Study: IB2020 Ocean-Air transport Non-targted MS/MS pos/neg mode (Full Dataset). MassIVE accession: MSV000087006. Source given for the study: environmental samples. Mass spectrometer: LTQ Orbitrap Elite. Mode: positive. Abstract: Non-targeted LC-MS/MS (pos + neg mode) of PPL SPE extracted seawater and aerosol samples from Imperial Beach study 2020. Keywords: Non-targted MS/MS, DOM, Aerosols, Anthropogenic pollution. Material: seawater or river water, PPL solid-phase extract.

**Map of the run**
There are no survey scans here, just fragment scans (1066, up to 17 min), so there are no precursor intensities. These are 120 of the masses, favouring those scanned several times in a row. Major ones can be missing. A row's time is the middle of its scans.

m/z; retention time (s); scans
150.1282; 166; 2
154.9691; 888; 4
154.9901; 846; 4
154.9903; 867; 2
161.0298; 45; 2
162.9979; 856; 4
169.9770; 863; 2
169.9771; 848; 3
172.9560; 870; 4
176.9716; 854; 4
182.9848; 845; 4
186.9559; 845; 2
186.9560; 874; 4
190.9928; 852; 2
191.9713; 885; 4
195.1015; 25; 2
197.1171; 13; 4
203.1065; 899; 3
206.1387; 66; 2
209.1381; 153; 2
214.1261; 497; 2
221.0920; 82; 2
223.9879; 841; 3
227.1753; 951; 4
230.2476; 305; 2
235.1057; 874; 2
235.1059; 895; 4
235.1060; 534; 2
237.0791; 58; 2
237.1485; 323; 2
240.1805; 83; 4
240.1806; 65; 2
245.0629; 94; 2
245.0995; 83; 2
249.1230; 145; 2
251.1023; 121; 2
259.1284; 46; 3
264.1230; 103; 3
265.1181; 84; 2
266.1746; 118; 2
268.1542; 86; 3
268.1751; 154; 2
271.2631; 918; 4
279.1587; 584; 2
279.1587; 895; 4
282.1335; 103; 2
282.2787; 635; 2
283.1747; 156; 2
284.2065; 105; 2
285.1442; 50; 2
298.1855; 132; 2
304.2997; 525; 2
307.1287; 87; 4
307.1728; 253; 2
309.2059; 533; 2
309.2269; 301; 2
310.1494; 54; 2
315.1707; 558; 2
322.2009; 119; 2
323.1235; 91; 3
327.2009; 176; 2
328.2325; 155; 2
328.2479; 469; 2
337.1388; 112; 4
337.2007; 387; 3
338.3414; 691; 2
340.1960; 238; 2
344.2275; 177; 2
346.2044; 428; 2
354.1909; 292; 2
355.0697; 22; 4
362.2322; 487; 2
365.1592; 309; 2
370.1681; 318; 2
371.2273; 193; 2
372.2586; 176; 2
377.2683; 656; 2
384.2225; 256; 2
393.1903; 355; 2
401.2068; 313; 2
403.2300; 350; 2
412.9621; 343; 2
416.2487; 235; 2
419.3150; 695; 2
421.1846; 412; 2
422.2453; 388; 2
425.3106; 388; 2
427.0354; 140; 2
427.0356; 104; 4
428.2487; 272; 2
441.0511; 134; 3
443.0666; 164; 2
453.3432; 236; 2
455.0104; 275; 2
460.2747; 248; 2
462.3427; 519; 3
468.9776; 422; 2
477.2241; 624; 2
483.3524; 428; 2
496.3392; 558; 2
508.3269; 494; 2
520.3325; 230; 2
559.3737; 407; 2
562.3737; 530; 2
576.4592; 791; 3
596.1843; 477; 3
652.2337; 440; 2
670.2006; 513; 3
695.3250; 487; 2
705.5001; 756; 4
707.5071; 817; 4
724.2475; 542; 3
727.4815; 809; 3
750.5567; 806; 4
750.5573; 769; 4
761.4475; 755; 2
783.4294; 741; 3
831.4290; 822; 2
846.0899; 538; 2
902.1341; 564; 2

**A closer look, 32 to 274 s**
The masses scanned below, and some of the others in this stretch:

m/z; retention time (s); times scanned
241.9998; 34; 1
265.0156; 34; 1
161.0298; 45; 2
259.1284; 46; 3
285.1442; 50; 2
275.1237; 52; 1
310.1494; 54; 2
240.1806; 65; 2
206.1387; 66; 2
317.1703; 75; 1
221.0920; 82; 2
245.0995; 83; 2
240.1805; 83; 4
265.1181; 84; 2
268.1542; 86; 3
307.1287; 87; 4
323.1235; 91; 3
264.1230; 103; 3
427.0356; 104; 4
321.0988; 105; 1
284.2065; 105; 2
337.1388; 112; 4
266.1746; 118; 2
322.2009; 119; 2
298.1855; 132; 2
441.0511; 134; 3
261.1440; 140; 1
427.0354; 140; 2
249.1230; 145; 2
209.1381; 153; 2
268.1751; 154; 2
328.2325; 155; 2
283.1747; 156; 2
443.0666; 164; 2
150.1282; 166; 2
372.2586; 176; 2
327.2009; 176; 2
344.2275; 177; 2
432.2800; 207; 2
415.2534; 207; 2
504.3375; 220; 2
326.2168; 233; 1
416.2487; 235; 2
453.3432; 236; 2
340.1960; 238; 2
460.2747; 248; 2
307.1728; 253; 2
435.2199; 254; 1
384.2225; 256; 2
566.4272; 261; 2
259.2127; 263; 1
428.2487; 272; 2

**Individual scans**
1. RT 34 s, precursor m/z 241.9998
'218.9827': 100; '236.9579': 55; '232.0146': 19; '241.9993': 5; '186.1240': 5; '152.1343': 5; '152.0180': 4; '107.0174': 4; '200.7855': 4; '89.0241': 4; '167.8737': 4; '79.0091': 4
Reads as inorganic or metal-containing ion. Confidence 0.80.

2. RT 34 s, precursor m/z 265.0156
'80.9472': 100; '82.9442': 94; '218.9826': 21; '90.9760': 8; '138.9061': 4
Reads as inorganic or metal-containing ion. Confidence 0.80.

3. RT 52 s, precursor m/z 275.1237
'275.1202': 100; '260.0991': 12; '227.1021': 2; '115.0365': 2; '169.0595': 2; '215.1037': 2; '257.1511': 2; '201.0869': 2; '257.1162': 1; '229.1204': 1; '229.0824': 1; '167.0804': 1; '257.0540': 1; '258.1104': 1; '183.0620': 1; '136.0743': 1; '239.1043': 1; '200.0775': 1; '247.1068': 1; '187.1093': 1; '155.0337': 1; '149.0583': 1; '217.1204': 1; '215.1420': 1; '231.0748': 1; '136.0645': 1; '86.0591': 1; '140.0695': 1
Small ions: 169.0595 C7H9N2O3+, 167.0804 C8H11N2O2+.

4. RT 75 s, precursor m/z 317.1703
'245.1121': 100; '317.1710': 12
Ion C14H25N2O6+, likely [M+H]+ of C14H24N2O6; structure open. Confidence 0.72. Class: Carboxylic acids and derivatives.
Peak formulas, by exact mass: 245.1121 C10H17N2O5+ | 317.1710 precursor

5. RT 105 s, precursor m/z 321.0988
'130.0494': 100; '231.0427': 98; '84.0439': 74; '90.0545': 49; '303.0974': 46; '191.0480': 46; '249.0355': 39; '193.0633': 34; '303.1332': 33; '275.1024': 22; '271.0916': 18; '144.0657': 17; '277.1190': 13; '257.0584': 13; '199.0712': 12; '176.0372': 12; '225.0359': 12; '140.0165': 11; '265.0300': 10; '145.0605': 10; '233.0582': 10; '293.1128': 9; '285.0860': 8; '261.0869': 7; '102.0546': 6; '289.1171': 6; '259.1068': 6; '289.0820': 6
Small ions: 130.0494 C5H8NO3+, 102.0546 C4H8NO2+, 90.0545 C3H8NO2+, 84.0439 C4H6NO+. Commonly read as 84.0439 (glutamate or glutamine fragment), though other structures fit.

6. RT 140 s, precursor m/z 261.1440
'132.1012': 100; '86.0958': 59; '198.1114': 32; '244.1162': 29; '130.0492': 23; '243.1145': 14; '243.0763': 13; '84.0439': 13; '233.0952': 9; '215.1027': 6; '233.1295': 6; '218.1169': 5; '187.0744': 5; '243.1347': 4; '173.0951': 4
[M+H]+ of C11H20N2O5; a weak lead is gamma-Glutamylleucine, CC(C)CC(NC(=O)CCC(N)C(=O)O)C(=O)O or something close to it. Confidence 0.54. Class: Carboxylic acids and derivatives.
Peak formulas, by exact mass: 84.0439 C4H6NO+ | 86.0958 C5H12N+ | 130.0492 C5H8NO3+ | 132.1012 C6H14NO2+ | 198.1114 C10H16NO3+ | 244.1162 C11H18NO5+

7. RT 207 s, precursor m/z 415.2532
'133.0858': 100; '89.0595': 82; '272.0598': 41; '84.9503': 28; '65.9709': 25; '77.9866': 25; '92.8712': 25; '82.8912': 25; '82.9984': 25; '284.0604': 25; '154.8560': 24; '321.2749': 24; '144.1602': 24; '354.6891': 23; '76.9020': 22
[M+H]+ of C18H38O10, probably Nonaethylene glycol, OCCOCCOCCOCCOCCOCCOCCOCCOCCO.

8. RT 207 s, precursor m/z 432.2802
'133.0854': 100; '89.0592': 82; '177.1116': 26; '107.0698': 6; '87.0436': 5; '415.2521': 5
Comes out with scan 7, and together they fit one molecule, C18H38O10, as [M+H]+ there and [M+NH4]+ here. [M+NH4]+ of C18H38O10, probably Nonaethylene glycol, OCCOCCOCCOCCOCCOCCOCCOCCOCCO. Confidence 0.88.
Possible structures for C18H38O10 [M+NH4]+ (probability): 0.88 Nonaethylene glycol, OCCOCCOCCOCCOCCOCCOCCOCCOCCO | 0.12 not listed
Peak formulas, by exact mass: 87.0436 C4H7O2+ | 89.0592 C4H9O2+ | 107.0698 C4H11O3+ | 133.0854 C6H13O3+ | 177.1116 C8H17O4+ | 415.2521 C18H39O10+

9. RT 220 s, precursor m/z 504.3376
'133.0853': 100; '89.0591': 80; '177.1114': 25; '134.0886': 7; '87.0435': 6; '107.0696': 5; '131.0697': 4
[M+NH4]+ of C22H46O11; best candidate, uncertain: CCOCCOCCOCCOCCOCCOCCOCCOCCOCCOCCO. Confidence 0.64. Class: Organooxygen compounds.
Possible structures for C22H46O11 [M+NH4]+ (probability): 0.64 CCOCCOCCOCCOCCOCCOCCOCCOCCOCCOCCO | 0.03 OCCOCCOCCOCCOCCCCOCCOCCOCCOCCOCCO | 0.33 not listed
Peak formulas, by exact mass: 87.0435 C4H7O2+ | 89.0591 C4H9O2+ | 107.0696 C4H11O3+ | 131.0697 C6H11O3+ | 133.0853 C6H13O3+ | 177.1114 C8H17O4+

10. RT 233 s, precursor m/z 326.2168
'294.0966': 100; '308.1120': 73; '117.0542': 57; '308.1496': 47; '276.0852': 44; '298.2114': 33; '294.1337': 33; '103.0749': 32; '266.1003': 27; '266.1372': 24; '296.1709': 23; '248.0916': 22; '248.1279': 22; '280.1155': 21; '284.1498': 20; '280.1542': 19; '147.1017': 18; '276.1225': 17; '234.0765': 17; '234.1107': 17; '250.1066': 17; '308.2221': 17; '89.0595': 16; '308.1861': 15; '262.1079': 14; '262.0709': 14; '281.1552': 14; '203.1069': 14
The ion is C14H32NO7+. A better scan would help confirm this.

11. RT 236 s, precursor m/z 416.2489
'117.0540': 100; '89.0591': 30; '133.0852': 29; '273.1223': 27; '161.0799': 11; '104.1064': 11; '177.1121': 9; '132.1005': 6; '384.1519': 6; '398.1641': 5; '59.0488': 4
[M+NH4]+ of C17H34O10; best candidate, uncertain: COC(=O)COCCOCCOCCOCCOCCOCCOCCO. Confidence 0.66. Class: Carboxylic acids and derivatives.
Possible structures for C17H34O10 [M+NH4]+ (probability): 0.66 COC(=O)COCCOCCOCCOCCOCCOCCOCCO | 0.04 O=C(O)CCOCCOCCOCCOCCOCCOCCOCCO | 0.30 not listed
Peak formulas, by exact mass: 59.0488 C3H7O+ | 89.0591 C4H9O2+ | 117.0540 C5H9O3+ | 133.0852 C6H13O3+ | 161.0799 C7H13O4+ | 177.1121 C8H17O4+

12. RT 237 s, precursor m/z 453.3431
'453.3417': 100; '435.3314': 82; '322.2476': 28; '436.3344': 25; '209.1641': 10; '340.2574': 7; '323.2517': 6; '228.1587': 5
[M+H]+ of C24H44N4O4; best candidate, uncertain: O=C1CCCCCNC(=O)CCCCCNC(=O)CCCCCNC(=O)CCCCCN1. Confidence 0.65. Class: Lactams.
Possible structures for C24H44N4O4 [M+H]+ (probability): 0.65 O=C1CCCCCNC(=O)CCCCCNC(=O)CCCCCNC(=O)CCCCCN1 | 0.35 not listed
Peak formulas, by exact mass: 209.1641 C12H21N2O+ | 228.1587 C12H22NO3+ | 322.2476 C18H32N3O2+ | 340.2574 C18H34N3O3+ | 435.3314 C24H43N4O3+ | 453.3417 precursor

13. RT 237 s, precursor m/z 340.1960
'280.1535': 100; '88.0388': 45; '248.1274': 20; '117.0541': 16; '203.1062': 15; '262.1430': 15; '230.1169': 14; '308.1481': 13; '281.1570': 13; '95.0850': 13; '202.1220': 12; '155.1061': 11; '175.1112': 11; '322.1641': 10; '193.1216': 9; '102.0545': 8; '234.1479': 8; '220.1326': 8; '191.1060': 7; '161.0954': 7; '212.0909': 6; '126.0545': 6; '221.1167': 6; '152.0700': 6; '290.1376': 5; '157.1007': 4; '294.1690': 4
Tentative composition C14H30NO8+. A better scan would help confirm this.

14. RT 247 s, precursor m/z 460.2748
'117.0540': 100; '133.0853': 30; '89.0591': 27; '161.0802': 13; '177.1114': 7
[M+NH4]+ of C19H38O11, probably COC(=O)COCCOCCOCCOCCOCCOCCOCCOCCO. Confidence 0.74. Class: Carboxylic acids and derivatives.
Possible structures for C19H38O11 [M+NH4]+ (probability): 0.74 COC(=O)COCCOCCOCCOCCOCCOCCOCCOCCO | 0.05 O=C(O)CCOCCOCCOCCOCCOCCOCCOCCOCCO | 0.21 not listed
Peak formulas, by exact mass: 89.0591 C4H9O2+ | 117.0540 C5H9O3+ | 133.0853 C6H13O3+ | 161.0802 C7H13O4+ | 177.1114 C8H17O4+

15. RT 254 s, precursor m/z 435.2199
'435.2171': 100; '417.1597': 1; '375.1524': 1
The ion is C18H36NaO10+. This ion alone may not settle the call.

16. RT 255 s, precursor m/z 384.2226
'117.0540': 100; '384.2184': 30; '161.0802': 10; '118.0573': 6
[M+NH4]+ of C16H30O9; best candidate, uncertain: CCOC(=O)CCOCCOCCOCCOCCOCC(=O)OC. Confidence 0.66. Class: Carboxylic acids and derivatives.
Possible structures for C16H30O9 [M+NH4]+ (probability): 0.66 CCOC(=O)CCOCCOCCOCCOCCOCC(=O)OC | 0.34 not listed
Peak formulas, by exact mass: 117.0540 C5H9O3+ | 161.0802 C7H13O4+ | 384.2184 precursor

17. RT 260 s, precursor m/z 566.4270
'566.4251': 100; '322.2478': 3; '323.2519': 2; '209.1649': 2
Ion C30H56N5O5+, likely [M+H]+ of C30H55N5O5; structure open. A better scan would help confirm this. Confidence 0.79.
Possible structures for C30H55N5O5 [M+H]+ (probability): 0.32 O=C1CCCCCNC(=O)CCCCCNC(=O)CCCCCNC(=O)CCCCCNC(=O)CCCCCN1 | 0.68 not listed
Peak formulas, by exact mass: 322.2478 C18H32N3O2+ | 323.2519 C15H35N2O5+ | 566.4251 precursor

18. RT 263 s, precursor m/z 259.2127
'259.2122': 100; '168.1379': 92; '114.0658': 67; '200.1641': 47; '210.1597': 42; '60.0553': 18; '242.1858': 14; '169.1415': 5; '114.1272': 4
Ion C12H27N4O2+, likely [M+H]+ of C12H26N4O2; structure open. Confidence 0.84. Class: Carboxylic acids and derivatives.
Peak formulas, by exact mass: 114.0658 C4H8N3O+ | 114.1272 C7H16N+ | 168.1379 C10H18NO+ | 200.1641 C11H22NO2+ | 210.1597 C11H20N3O+ | 242.1858 C12H24N3O2+ | 259.2122 precursor

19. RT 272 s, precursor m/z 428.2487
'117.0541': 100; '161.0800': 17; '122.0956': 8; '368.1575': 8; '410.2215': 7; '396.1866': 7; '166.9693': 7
Ion C18H38NO10+, likely [M+NH4]+ of C18H34O10; structure open. A better scan would help confirm this. Confidence 0.75.
Possible structures for C18H34O10 [M+NH4]+ (probability): 0.36 CCOC(=O)CCOCCOCCOCCOCCOCCOCC(=O)OC | 0.64 not listed
Peak formulas, by exact mass: 117.0541 C5H9O3+ | 161.0800 C7H13O4+

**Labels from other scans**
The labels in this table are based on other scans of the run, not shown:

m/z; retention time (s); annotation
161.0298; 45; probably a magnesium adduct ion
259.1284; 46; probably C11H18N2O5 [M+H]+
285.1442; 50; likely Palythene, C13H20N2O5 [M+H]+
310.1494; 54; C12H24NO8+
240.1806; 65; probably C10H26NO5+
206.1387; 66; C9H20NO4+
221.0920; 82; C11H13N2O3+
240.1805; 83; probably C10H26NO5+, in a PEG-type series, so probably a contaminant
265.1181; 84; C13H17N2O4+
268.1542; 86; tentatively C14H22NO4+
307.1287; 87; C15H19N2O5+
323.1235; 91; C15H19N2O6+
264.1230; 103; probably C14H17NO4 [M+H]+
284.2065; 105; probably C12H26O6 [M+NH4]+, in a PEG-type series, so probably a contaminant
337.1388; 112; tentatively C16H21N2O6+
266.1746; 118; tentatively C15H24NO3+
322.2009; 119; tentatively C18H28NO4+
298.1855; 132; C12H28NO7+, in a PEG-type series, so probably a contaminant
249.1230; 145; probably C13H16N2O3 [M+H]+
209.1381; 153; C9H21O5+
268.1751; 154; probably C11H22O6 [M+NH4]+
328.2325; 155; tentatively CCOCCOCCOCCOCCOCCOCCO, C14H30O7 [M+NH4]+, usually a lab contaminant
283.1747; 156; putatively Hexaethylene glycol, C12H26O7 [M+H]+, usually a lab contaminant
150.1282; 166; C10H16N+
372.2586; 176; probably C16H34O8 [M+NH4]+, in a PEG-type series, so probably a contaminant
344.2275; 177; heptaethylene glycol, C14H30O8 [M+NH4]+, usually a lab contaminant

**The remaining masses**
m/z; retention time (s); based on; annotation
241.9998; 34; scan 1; probably an inorganic or metal-containing ion
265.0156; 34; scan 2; probably an inorganic or metal-containing ion
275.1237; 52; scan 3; no label
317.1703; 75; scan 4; probably C14H24N2O6 [M+H]+
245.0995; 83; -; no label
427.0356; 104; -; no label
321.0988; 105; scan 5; no label
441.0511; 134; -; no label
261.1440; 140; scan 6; tentatively gamma-Glutamylleucine or an isomer, C11H20N2O5 [M+H]+
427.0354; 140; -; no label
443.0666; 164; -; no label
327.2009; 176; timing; probably [M+H]+ of the molecule that gives 344.2275 (heptaethylene glycol), usually a lab contaminant
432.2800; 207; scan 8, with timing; probably [M+NH4]+ of the molecule that gives 415.2534 (likely Nonaethylene glycol), usually a lab contaminant
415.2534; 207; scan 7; likely Nonaethylene glycol, C18H38O10 [M+H]+, usually a lab contaminant
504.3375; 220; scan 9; tentatively CCOCCOCCOCCOCCOCCOCCOCCOCCOCCOCCO, C22H46O11 [M+NH4]+, usually a lab contaminant
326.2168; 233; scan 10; probably C14H32NO7+
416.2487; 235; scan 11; tentatively COC(=O)COCCOCCOCCOCCOCCOCCOCCO, C17H34O10 [M+NH4]+, usually a lab contaminant
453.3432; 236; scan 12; tentatively O=C1CCCCCNC(=O)CCCCCNC(=O)CCCCCNC(=O)CCCCCN1, C24H44N4O4 [M+H]+, usually a lab contaminant
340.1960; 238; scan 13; tentatively C14H30NO8+
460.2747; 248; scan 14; likely COC(=O)COCCOCCOCCOCCOCCOCCOCCOCCO, C19H38O11 [M+NH4]+, usually a lab contaminant
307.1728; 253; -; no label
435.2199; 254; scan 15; probably C18H36NaO10+
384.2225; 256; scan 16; tentatively CCOC(=O)CCOCCOCCOCCOCCOCC(=O)OC, C16H30O9 [M+NH4]+, usually a lab contaminant
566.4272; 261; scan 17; probably C30H55N5O5 [M+H]+
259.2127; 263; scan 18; probably C12H26N4O2 [M+H]+
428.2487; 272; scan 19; probably C18H34O10 [M+NH4]+

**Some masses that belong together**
- At 177 s, 2 masses probably come from one molecule, heptaethylene glycol (C14H30O8), usually a lab contaminant: 344.2275 [M+NH4]+ and 327.2009 [M+H]+.
- At 207 s, 2 masses probably come from one molecule, likely Nonaethylene glycol (C18H38O10), usually a lab contaminant: 415.2534 [M+H]+ and 432.2800 [M+NH4]+.